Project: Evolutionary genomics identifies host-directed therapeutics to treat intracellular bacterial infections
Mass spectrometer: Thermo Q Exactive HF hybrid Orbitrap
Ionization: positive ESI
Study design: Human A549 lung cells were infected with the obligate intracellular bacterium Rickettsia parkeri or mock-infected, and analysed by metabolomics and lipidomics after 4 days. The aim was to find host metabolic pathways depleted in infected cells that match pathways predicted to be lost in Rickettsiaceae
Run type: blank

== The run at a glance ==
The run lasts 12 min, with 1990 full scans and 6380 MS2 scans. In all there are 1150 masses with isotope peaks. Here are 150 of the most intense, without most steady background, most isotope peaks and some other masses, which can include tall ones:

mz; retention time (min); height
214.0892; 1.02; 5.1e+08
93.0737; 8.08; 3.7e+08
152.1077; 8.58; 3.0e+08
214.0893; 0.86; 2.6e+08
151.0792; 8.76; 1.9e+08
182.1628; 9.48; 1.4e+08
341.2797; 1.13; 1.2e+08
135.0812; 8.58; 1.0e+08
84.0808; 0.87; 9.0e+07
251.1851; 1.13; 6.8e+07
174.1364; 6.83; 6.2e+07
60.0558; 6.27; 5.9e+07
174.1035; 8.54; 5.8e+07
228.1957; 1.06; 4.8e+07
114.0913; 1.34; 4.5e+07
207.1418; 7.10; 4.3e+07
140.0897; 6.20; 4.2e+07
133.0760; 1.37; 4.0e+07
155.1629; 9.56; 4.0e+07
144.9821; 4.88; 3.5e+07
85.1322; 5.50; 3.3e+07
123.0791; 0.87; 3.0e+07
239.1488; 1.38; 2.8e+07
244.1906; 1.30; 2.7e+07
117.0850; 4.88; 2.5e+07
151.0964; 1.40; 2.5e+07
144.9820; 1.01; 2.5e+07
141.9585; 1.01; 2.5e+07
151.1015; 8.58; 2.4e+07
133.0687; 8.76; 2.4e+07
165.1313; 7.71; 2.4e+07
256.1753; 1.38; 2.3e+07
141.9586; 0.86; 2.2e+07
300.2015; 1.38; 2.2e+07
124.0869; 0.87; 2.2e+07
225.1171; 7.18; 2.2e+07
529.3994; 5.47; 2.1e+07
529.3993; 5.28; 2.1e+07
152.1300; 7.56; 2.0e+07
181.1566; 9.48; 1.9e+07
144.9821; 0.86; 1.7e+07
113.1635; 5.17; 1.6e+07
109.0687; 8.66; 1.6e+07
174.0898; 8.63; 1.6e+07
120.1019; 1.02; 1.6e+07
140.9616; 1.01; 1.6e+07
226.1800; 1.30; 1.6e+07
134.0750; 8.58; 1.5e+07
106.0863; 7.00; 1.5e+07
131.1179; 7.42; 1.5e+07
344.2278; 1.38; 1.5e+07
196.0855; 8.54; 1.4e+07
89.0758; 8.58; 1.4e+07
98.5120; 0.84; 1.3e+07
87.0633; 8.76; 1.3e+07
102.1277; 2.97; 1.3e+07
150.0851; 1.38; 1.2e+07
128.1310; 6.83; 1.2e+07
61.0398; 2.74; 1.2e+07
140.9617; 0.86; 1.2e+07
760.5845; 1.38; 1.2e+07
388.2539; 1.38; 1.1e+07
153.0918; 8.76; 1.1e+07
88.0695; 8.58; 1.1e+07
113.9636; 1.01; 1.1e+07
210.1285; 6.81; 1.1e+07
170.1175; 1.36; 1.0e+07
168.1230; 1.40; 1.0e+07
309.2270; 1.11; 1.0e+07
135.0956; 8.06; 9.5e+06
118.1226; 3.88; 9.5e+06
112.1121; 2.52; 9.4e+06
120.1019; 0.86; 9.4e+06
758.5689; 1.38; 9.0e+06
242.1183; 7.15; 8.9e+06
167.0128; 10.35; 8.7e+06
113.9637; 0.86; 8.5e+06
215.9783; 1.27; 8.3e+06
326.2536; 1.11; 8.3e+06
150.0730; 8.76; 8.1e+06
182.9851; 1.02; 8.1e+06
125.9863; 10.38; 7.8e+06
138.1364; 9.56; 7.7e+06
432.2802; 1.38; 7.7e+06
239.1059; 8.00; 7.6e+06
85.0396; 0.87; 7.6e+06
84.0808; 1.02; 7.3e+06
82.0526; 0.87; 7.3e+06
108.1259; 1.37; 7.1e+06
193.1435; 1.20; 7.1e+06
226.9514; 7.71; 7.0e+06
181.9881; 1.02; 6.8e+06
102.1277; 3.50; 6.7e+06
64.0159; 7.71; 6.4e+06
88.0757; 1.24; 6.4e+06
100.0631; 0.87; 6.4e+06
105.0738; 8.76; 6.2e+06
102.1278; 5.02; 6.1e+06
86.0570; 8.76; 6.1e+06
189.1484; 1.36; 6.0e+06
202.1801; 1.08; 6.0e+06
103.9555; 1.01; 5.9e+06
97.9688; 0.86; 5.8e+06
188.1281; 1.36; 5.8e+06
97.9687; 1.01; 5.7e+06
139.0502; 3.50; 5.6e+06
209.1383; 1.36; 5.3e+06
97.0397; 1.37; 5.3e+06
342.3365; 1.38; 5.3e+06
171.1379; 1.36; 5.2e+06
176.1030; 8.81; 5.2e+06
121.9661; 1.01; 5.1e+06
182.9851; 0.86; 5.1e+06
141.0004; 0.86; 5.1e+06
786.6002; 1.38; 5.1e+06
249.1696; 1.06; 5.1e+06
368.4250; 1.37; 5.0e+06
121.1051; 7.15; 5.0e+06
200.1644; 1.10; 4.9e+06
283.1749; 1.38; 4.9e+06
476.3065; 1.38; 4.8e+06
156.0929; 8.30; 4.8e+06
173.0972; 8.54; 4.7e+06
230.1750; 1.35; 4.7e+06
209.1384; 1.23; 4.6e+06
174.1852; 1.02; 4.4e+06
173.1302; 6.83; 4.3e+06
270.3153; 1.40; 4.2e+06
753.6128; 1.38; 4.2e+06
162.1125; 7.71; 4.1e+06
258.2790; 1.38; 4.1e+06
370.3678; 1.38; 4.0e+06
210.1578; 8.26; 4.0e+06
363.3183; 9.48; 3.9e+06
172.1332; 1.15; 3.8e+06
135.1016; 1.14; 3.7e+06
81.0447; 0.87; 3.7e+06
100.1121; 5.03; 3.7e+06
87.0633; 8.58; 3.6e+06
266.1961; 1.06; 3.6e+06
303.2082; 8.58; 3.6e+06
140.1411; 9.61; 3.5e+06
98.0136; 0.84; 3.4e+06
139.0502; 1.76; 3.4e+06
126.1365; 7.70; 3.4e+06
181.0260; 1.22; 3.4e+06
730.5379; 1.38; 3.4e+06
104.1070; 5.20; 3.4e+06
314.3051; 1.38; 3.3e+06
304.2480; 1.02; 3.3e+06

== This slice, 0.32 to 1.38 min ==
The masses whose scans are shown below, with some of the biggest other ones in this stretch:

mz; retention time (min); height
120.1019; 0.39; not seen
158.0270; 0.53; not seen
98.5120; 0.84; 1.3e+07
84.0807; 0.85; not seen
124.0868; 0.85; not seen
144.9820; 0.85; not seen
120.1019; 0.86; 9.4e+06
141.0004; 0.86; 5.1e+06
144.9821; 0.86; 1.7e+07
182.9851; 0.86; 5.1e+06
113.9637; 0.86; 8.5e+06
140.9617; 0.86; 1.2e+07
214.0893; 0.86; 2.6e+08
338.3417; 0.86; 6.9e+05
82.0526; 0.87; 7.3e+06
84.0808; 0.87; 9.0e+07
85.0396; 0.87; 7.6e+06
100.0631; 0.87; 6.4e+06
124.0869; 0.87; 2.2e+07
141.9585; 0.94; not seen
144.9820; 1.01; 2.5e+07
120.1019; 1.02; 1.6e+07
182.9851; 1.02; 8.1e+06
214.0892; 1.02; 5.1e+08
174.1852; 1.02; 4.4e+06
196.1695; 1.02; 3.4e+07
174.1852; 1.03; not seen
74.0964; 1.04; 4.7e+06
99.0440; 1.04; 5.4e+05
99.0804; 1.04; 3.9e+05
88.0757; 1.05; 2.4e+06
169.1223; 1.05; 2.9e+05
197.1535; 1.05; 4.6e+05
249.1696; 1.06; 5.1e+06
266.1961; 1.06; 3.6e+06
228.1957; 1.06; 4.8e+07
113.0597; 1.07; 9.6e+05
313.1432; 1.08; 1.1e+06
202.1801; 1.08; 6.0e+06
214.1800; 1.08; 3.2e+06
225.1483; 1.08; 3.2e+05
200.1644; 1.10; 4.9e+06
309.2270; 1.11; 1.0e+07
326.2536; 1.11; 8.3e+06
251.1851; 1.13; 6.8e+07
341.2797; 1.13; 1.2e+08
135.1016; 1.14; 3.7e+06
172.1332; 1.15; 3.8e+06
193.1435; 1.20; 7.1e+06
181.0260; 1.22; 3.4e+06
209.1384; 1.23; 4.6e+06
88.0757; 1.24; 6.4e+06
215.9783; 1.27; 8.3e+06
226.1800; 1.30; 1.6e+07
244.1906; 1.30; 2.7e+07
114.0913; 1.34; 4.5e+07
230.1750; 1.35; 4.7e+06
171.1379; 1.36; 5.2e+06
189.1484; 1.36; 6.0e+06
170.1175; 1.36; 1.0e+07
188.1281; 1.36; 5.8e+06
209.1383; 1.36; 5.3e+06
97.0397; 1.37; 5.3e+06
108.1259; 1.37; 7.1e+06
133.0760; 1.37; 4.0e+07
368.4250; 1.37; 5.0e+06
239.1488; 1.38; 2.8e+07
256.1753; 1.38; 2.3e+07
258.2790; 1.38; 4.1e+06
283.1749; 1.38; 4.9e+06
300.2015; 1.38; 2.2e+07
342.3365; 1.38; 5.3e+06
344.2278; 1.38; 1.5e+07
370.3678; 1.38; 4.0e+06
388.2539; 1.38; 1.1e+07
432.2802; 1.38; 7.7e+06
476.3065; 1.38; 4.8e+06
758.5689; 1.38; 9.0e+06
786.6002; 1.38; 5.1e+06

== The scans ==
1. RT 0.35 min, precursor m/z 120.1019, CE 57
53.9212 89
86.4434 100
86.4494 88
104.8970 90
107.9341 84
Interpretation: Ion formula probably C5H14NO2+. Some main peaks are unassigned, so the spectrum may be mixed.

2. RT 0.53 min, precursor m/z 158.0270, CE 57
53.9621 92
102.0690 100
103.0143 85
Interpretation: Ion formula probably C6H8NO2S+. Some main peaks are unassigned, so the spectrum may be mixed.

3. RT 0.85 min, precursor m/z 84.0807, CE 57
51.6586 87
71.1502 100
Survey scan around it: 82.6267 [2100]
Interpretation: Ion formula probably C5H10N+. This scan alone may not settle the call. Some main peaks are unassigned, so the spectrum may be mixed.

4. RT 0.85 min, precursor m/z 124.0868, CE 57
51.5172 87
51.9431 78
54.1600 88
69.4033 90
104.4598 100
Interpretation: Ion formula C6H10N3+; adduct and structure open. This scan alone may not settle the call. Some main peaks are unassigned, so the spectrum may be mixed.

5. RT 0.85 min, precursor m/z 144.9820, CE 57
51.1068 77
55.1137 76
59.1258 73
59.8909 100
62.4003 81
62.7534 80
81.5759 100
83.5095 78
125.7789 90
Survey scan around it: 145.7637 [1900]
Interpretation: Reads as inorganic or metal-containing ion. This scan alone may not settle the call.

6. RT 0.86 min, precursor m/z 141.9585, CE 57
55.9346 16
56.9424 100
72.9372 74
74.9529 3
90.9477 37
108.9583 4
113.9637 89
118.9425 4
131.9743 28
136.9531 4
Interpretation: Reads as inorganic or metal-containing ion.

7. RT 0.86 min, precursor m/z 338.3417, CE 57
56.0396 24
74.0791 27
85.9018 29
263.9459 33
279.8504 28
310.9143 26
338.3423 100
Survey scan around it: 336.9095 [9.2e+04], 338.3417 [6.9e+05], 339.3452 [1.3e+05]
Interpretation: Ion formula C22H44NO+; adduct and structure open. This scan alone may not settle the call. Some main peaks are unassigned, so the spectrum may be mixed.

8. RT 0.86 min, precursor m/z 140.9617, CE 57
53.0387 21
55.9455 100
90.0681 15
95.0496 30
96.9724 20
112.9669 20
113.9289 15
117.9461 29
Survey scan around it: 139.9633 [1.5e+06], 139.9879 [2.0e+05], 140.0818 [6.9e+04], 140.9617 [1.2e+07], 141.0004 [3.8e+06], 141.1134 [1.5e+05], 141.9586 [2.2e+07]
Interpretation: Reads as inorganic or metal-containing ion.

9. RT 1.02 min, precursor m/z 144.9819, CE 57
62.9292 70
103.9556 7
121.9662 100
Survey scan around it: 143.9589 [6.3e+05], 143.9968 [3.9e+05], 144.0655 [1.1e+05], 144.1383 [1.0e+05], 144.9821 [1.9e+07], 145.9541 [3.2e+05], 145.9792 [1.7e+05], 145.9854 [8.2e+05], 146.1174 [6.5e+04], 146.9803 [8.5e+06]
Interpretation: Reads as inorganic or metal-containing ion.

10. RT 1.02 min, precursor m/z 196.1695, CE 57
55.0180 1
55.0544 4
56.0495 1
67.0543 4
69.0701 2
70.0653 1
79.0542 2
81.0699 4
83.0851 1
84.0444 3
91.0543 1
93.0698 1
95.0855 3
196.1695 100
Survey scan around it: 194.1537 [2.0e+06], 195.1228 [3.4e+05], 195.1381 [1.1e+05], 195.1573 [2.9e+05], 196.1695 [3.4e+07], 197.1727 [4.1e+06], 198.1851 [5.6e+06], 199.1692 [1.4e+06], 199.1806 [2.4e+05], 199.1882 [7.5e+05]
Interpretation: Likely formula C12H21NO ([M+H]+, ion C12H22NO+).
Peaks: m/z 55.0180 C3H3O+ loss of C9H19N | m/z 55.0544 C4H7+ loss of C8H15NO | m/z 56.0495 C3H6N+ loss of C9H16O | m/z 67.0543 C5H7+ loss of C7H15NO | m/z 69.0701 C5H9+ loss of C7H13NO | m/z 70.0653 C4H8N+ loss of C8H14O | m/z 79.0542 C6H7+ loss of C6H15NO | m/z 81.0699 C6H9+ loss of C6H13NO | m/z 83.0851 C6H11+ loss of C6H11NO | m/z 84.0444 C4H6NO+ loss of C8H16 | m/z 91.0543 C7H7+ | m/z 93.0698 C7H9+ loss of C5H13NO | m/z 95.0855 C7H11+ loss of C5H11NO | m/z 196.1695 precursor
Possible structures for C12H21NO [M+H]+ (probability): 5-[(E)-oct-1-enyl]pyrrolidin-2-one, CCCCCCC=CC1CCC(=O)N1, p=0.17 | not listed, p=0.83

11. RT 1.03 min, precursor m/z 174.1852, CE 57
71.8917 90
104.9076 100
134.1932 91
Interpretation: Ion formula C10H24NO+; adduct and structure open. May be an in-source fragment. Some main peaks are unassigned, so the spectrum may be mixed.

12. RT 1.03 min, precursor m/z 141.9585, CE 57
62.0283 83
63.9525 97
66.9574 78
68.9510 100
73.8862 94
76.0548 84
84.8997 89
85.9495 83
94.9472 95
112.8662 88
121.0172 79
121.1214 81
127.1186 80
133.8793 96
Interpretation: Reads as inorganic or metal-containing ion.

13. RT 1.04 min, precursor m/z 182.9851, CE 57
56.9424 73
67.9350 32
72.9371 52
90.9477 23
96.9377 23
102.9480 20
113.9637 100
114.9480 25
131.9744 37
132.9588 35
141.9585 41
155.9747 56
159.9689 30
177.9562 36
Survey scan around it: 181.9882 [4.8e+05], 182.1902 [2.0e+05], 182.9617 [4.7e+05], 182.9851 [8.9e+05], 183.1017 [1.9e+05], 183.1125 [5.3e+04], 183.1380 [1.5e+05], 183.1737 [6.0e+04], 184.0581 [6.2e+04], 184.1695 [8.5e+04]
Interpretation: Reads as inorganic or metal-containing ion. The spectrum may be mixed.

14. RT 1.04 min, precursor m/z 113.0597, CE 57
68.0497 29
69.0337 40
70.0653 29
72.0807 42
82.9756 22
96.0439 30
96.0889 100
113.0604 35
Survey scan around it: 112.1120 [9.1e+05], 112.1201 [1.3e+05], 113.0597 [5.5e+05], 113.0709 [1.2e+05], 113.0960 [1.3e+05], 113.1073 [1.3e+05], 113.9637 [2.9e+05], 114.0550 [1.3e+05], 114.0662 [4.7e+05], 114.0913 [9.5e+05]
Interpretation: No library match. No formula scored well. Small ions: 69.0337 C4H5O+, 68.0497 C4H6N+. The spectrum may be mixed.

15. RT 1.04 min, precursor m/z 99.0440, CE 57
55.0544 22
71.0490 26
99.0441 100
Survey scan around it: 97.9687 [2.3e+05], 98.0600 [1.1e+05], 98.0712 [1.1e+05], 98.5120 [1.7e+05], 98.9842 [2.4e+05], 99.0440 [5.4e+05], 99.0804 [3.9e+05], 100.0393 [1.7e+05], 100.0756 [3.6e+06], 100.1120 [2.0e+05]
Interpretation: Ion formula C5H7O2+; adduct and structure open. This scan alone may not settle the call. The spectrum may be mixed.
Peaks: m/z 55.0544 C4H7+ loss of CO2 | m/z 71.0490 C4H7O+ loss of CO | m/z 99.0441 precursor
Possible structures (probability): 1-methyl-2-oxocyclopropane-1-carbaldehyde, CC1(C=O)CC1=O as [M+H]+, p=0.11 | 3-ethenyl-3-methyloxiran-2-one, C=CC1(C)OC1=O as [M+H]+, p=0.05 | Levulinic acid, CC(=O)CCC(=O)O as [M+H-H2O]+, p=0.03 | not listed, p=0.81

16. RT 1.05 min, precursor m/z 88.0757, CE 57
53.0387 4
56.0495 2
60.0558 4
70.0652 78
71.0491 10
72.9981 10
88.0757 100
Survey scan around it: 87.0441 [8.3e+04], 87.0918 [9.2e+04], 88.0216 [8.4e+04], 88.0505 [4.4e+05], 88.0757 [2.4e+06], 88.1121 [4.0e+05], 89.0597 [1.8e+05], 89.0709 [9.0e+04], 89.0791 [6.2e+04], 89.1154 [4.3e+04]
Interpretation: Ion formula C4H10NO+; adduct and structure open.
Peaks: m/z 53.0387 C4H5+ loss of H2O + NH3 | m/z 70.0652 C4H8N+ loss of H2O | m/z 71.0491 C4H7O+ loss of NH3 | m/z 88.0757 precursor

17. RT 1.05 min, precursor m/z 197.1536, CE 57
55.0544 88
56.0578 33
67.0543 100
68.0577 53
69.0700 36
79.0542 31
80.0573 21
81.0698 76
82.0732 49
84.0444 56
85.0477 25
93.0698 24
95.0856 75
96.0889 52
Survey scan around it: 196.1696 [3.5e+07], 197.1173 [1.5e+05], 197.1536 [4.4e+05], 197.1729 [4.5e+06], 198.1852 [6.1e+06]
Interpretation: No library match. No formula scored well. Small ions: 95.0856 C7H11+, 93.0698 C7H9+, 81.0698 C6H9+, 79.0542 C6H7+, 69.0700 C5H9+, 67.0543 C5H7+, 55.0544 C4H7+. The spectrum may be mixed.

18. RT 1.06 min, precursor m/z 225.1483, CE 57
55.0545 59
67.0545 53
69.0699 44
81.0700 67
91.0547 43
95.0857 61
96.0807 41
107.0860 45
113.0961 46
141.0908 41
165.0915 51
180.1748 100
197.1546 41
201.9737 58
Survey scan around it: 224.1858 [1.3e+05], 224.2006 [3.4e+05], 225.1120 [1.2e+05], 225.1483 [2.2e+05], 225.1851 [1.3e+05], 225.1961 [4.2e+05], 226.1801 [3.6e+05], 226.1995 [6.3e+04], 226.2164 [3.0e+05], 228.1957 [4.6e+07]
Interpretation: Likely formula C13H20O3 ([M+H]+, ion C13H21O3+). The spectrum may be mixed.
Peaks: m/z 55.0545 C4H7+ loss of C9H14O3 | m/z 67.0545 C5H7+ loss of C8H14O3 | m/z 69.0699 C5H9+ loss of C8H12O3 | m/z 81.0700 C6H9+ loss of C7H12O3 | m/z 91.0547 C7H7+ loss of C6H14O3 | m/z 95.0857 C7H11+ loss of C6H10O3 | m/z 107.0860 C8H11+ loss of C5H10O3 | m/z 113.0961 C7H13O+ loss of C6H8O2 | m/z 141.0908 C8H13O2+ loss of C5H8O | m/z 165.0915 C10H13O2+ loss of C3H8O | m/z 197.1546 C12H21O2+ loss of CO

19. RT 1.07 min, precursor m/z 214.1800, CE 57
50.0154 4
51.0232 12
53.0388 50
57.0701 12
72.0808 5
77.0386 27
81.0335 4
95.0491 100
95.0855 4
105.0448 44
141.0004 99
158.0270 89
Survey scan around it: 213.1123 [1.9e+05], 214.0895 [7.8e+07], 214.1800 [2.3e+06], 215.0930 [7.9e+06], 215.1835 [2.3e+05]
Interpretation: Ion formula C12H24NO2+; adduct and structure open. This ion alone may not settle the call. Some main peaks are unassigned, so the spectrum may be mixed. The spectrum may be mixed.

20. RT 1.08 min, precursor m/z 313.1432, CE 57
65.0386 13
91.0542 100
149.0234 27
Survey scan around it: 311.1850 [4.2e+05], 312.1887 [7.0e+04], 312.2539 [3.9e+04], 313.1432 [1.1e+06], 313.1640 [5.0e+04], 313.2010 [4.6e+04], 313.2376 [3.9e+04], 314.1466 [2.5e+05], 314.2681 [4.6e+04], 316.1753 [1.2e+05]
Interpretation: Likely Benzyl butyl phthalate, CCCCOC(=O)c1ccccc1C(=O)OCc1ccccc1 or a close isomer (C19H20O4, [M+H]+). Class: Benzene and substituted derivatives.
Peaks: m/z 65.0386 C5H5+ | m/z 91.0542 C7H7+ | m/z 149.0234 C8H5O3+ loss of C11H16O

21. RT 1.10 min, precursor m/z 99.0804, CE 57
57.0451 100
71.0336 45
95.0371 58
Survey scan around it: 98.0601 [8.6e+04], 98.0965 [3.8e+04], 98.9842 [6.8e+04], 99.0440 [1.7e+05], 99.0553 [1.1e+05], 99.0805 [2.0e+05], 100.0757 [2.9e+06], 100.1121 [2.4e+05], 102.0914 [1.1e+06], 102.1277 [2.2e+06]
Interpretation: Ion formula probably C6H11O+. May be an in-source fragment. The spectrum may be mixed.

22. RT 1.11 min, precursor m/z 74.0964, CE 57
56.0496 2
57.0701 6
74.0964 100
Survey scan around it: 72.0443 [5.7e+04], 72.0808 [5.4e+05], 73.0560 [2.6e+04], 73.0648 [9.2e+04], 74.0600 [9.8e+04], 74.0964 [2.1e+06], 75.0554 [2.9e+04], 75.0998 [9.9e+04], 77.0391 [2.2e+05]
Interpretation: Ion formula C4H12N+; adduct and structure open.
Peaks: m/z 57.0701 C4H9+ loss of NH3 | m/z 74.0964 precursor

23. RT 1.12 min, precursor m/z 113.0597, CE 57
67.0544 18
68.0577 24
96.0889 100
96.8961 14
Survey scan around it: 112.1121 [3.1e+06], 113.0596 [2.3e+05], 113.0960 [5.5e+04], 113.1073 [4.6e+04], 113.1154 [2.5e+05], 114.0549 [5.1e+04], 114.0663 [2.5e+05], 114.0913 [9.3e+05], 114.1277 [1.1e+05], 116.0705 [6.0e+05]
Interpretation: Ion formula C6H9O2+; adduct and structure open. This scan alone may not settle the call. Some main peaks are unassigned, so the spectrum may be mixed. The spectrum may be mixed.

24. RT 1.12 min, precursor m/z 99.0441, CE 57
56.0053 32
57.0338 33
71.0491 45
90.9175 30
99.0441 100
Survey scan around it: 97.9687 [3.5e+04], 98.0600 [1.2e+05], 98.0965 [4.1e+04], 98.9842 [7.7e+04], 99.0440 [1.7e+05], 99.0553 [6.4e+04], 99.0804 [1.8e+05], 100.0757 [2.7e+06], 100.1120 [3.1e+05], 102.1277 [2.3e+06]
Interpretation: Ion formula C5H7O2+; adduct and structure open.
Peaks: m/z 57.0338 C3H5O+ loss of C2H2O | m/z 71.0491 C4H7O+ loss of CO | m/z 99.0441 precursor
Possible structures (probability): 1-methyl-2-oxocyclopropane-1-carbaldehyde, CC1(C=O)CC1=O as [M+H]+, p=0.13 | 3-ethenyl-3-methyloxiran-2-one, C=CC1(C)OC1=O as [M+H]+, p=0.06 | Levulinic acid, CC(=O)CCC(=O)O as [M+H-H2O]+, p=0.04 | not listed, p=0.77

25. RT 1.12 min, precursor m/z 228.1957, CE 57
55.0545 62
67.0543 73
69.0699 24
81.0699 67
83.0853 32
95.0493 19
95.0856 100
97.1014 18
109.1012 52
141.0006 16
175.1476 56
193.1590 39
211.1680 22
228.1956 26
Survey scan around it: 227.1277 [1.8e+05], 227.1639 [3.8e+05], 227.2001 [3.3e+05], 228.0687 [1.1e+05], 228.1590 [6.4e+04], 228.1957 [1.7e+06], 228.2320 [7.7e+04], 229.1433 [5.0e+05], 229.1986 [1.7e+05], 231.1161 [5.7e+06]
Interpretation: Ion formula C13H26NO2+; adduct and structure open.
Peaks: m/z 55.0545 C4H7+ loss of C9H19NO2 | m/z 67.0543 C5H7+ loss of C8H19NO2 | m/z 69.0699 C5H9+ loss of C8H17NO2 | m/z 81.0699 C6H9+ loss of C7H17NO2 | m/z 83.0853 C6H11+ loss of C7H15NO2 | m/z 95.0493 C6H7O+ | m/z 95.0856 C7H11+ loss of C6H15NO2 | m/z 97.1014 C7H13+ loss of C6H13NO2 | m/z 109.1012 C8H13+ loss of C5H13NO2 | m/z 175.1476 C13H19+ loss of 2 H2O + NH3 | m/z 193.1590 C13H21O+ loss of H2O + NH3 | m/z 228.1956 precursor

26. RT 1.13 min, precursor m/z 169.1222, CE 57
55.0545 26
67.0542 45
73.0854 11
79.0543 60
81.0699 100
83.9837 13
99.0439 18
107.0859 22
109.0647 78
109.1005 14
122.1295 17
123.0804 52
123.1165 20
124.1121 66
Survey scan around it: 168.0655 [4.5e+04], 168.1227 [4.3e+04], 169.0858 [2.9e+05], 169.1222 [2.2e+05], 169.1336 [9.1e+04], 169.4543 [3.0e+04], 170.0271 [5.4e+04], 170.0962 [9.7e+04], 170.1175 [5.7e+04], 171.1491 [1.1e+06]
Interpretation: Ion formula C10H17O2+; adduct and structure open.
Peaks: m/z 55.0545 C4H7+ loss of C6H10O2 | m/z 67.0542 C5H7+ loss of C5H10O2 | m/z 79.0543 C6H7+ loss of C4H10O2 | m/z 81.0699 C6H9+ loss of C4H8O2 | m/z 99.0439 C5H7O2+ loss of C5H10 | m/z 107.0859 C8H11+ loss of C2H6O2 | m/z 109.0647 C7H9O+ loss of C3H8O | m/z 109.1005 C8H13+ loss of C2H4O2 | m/z 123.0804 C8H11O+ loss of C2H6O | m/z 123.1165 C9H15+ loss of CH2O2

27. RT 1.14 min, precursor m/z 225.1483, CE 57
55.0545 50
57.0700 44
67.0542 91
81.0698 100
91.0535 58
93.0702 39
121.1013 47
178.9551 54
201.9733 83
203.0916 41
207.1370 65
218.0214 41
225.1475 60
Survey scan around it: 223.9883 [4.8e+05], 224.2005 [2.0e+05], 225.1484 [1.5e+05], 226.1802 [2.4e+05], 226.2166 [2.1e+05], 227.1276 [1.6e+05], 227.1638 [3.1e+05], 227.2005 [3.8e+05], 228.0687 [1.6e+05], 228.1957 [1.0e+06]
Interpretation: Ion formula C13H21O3+; adduct and structure open.
Peaks: m/z 55.0545 C4H7+ loss of C9H14O3 | m/z 57.0700 C4H9+ loss of C9H12O3 | m/z 67.0542 C5H7+ loss of C8H14O3 | m/z 81.0698 C6H9+ loss of C7H12O3 | m/z 91.0535 C7H7+ loss of C6H14O3 | m/z 93.0702 C7H9+ loss of C6H12O3 | m/z 121.1013 C9H13+ loss of C4H8O3 | m/z 207.1370 C13H19O2+ loss of H2O | m/z 225.1475 precursor
Possible structures for C13H20O3 [M+H]+ (probability): Methyl jasmonate, CCC=CCC1C(=O)CCC1CC(=O)OC, p=0.21 | not listed, p=0.79

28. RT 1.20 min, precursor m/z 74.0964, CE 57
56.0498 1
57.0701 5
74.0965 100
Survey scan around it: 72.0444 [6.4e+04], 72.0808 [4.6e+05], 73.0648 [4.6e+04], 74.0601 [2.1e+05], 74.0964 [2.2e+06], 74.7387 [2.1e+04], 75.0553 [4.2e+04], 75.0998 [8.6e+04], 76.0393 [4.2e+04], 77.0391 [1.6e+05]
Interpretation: Ion formula C4H12N+; adduct and structure open. Class: Organonitrogen compounds.
Peaks: m/z 57.0701 C4H9+ loss of NH3 | m/z 74.0965 precursor

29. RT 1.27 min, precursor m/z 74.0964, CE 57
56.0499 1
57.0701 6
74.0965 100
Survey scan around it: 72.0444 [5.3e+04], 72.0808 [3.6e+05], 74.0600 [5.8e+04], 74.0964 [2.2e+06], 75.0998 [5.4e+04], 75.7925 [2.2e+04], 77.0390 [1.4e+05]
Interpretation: Ion formula C4H12N+; adduct and structure open. Class: Organonitrogen compounds. May be an in-source fragment.
Peaks: m/z 57.0701 C4H9+ loss of NH3 | m/z 74.0965 precursor

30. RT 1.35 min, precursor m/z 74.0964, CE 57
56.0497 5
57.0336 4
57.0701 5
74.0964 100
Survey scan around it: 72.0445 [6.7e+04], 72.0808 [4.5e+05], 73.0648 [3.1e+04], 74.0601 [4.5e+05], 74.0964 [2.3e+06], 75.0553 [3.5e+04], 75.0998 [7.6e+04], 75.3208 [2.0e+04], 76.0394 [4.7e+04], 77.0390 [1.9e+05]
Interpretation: Ion formula C4H12N+; adduct and structure open. May be an in-source fragment.

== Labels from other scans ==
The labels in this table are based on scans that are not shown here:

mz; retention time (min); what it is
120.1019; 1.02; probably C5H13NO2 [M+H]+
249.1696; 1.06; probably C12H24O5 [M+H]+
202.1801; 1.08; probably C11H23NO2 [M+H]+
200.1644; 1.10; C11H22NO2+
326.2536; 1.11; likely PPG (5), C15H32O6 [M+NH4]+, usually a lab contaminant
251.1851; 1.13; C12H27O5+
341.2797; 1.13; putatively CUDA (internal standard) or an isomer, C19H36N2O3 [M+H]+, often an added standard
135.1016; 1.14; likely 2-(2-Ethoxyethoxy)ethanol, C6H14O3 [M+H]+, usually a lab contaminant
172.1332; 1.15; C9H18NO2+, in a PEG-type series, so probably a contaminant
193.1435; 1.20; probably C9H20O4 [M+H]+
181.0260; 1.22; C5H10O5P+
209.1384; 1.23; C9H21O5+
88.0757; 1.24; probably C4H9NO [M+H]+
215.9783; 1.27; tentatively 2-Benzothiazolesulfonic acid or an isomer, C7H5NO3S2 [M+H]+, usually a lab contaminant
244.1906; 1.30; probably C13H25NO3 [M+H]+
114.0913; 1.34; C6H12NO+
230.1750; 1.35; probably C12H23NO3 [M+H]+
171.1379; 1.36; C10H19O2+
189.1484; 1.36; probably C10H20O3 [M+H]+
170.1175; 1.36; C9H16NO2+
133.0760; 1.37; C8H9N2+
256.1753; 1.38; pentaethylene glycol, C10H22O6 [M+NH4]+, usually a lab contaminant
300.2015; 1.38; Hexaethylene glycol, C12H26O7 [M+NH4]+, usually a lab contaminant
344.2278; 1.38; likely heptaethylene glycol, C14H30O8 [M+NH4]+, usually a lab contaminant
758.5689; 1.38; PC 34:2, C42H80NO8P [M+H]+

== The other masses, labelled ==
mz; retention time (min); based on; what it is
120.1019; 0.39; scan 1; tentatively C5H14NO2+ (the spectrum may be mixed) (not in the survey scan, so doubtful)
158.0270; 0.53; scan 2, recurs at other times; tentatively C6H8NO2S+ (the spectrum may be mixed) (not in the survey scan, so doubtful) (perhaps background, or a peak's tail)
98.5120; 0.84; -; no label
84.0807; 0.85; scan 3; tentatively C5H10N+ (the spectrum may be mixed) (not in the survey scan, so doubtful)
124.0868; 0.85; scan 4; probably C6H10N3+ (the spectrum may be mixed) (not in the survey scan, so doubtful)
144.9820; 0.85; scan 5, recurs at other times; probably an inorganic or metal-containing ion (not in the survey scan, so doubtful) (perhaps background, or a peak's tail)
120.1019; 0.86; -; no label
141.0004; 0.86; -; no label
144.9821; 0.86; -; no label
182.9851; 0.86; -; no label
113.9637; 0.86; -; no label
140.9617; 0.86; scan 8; probably an inorganic or metal-containing ion
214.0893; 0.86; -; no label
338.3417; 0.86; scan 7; probably C22H44NO+ (the spectrum may be mixed)
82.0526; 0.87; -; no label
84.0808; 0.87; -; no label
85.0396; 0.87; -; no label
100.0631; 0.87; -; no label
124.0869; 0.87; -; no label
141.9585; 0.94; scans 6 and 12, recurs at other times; probably an inorganic or metal-containing ion (not in the survey scan, so doubtful) (perhaps background, or a peak's tail)
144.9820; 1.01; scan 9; probably an inorganic or metal-containing ion
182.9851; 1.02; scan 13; probably an inorganic or metal-containing ion
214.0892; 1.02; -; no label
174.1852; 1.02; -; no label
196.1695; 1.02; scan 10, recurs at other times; probably C12H21NO [M+H]+ (perhaps background, or a peak's tail)
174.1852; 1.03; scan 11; probably C10H24NO+ (the spectrum may be mixed) (not in the survey scan, so doubtful)
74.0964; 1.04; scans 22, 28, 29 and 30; C4H12N+
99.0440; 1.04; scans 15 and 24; probably C5H7O2+ (the spectrum may be mixed)
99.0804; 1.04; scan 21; tentatively C6H11O+ (the spectrum may be mixed)
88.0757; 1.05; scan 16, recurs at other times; C4H10NO+ (perhaps background, or a peak's tail)
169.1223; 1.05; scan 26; C10H17O2+, in a PEG-type series, so probably a contaminant
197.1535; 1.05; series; probably a PEG-type polymer or detergent, in a series with steps of C2H4O
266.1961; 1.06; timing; probably [M+NH4]+ of the molecule that gives 249.1696 (C12H24O5)
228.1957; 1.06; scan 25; C13H26NO2+
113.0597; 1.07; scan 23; probably C6H9O2+ (the spectrum may be mixed), in a PEG-type series, so probably a contaminant
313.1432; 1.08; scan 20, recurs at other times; likely Benzyl butyl phthalate or an isomer, C19H20O4 [M+H]+, usually a lab contaminant (perhaps background, or a peak's tail)
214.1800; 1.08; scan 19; probably C12H24NO2+ (the spectrum may be mixed)
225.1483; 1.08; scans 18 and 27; probably C13H20O3 [M+H]+ (the spectrum may be mixed)
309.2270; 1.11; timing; probably [M+H]+ of the molecule that gives 326.2536 (likely PPG (5)), usually a lab contaminant
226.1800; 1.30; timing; probably [M+H-H2O]+ of the molecule that gives 244.1906 (C13H25NO3)
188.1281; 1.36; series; probably a PEG-type polymer or detergent, in a series with steps of C2H4O
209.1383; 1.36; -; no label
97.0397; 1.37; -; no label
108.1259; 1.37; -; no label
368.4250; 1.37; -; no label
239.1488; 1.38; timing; probably [M+H]+ of the molecule that gives 256.1753 (pentaethylene glycol), usually a lab contaminant
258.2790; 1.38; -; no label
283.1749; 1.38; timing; probably [M+H]+ of the molecule that gives 300.2015 (Hexaethylene glycol), usually a lab contaminant
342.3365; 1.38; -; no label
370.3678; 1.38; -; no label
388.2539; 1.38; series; probably a PEG-type polymer or detergent, in a series with steps of C2H4O
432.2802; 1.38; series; probably a PEG-type polymer or detergent, in a series with steps of C2H4O
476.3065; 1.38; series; probably a PEG-type polymer or detergent, in a series with steps of C2H4O
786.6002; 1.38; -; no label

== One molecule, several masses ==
- At 1.06 min, 2 masses probably come from one molecule, C12H24O5: 249.1696 [M+H]+ and 266.1961 [M+NH4]+.
- At 1.11 min, 2 masses probably come from one molecule, likely PPG (5) (C15H32O6), usually a lab contaminant: 326.2536 [M+NH4]+ and 309.2270 [M+H]+.
- At 1.30 min, 2 masses probably come from one molecule, C13H25NO3: 244.1906 [M+H]+ and 226.1800 [M+H-H2O]+.
- At 1.38 min, 2 masses probably come from one molecule, pentaethylene glycol (C10H22O6), usually a lab contaminant: 256.1753 [M+NH4]+ and 239.1488 [M+H]+.
- At 1.38 min, 2 masses probably come from one molecule, Hexaethylene glycol (C12H26O7), usually a lab contaminant: 300.2015 [M+NH4]+ and 283.1749 [M+H]+.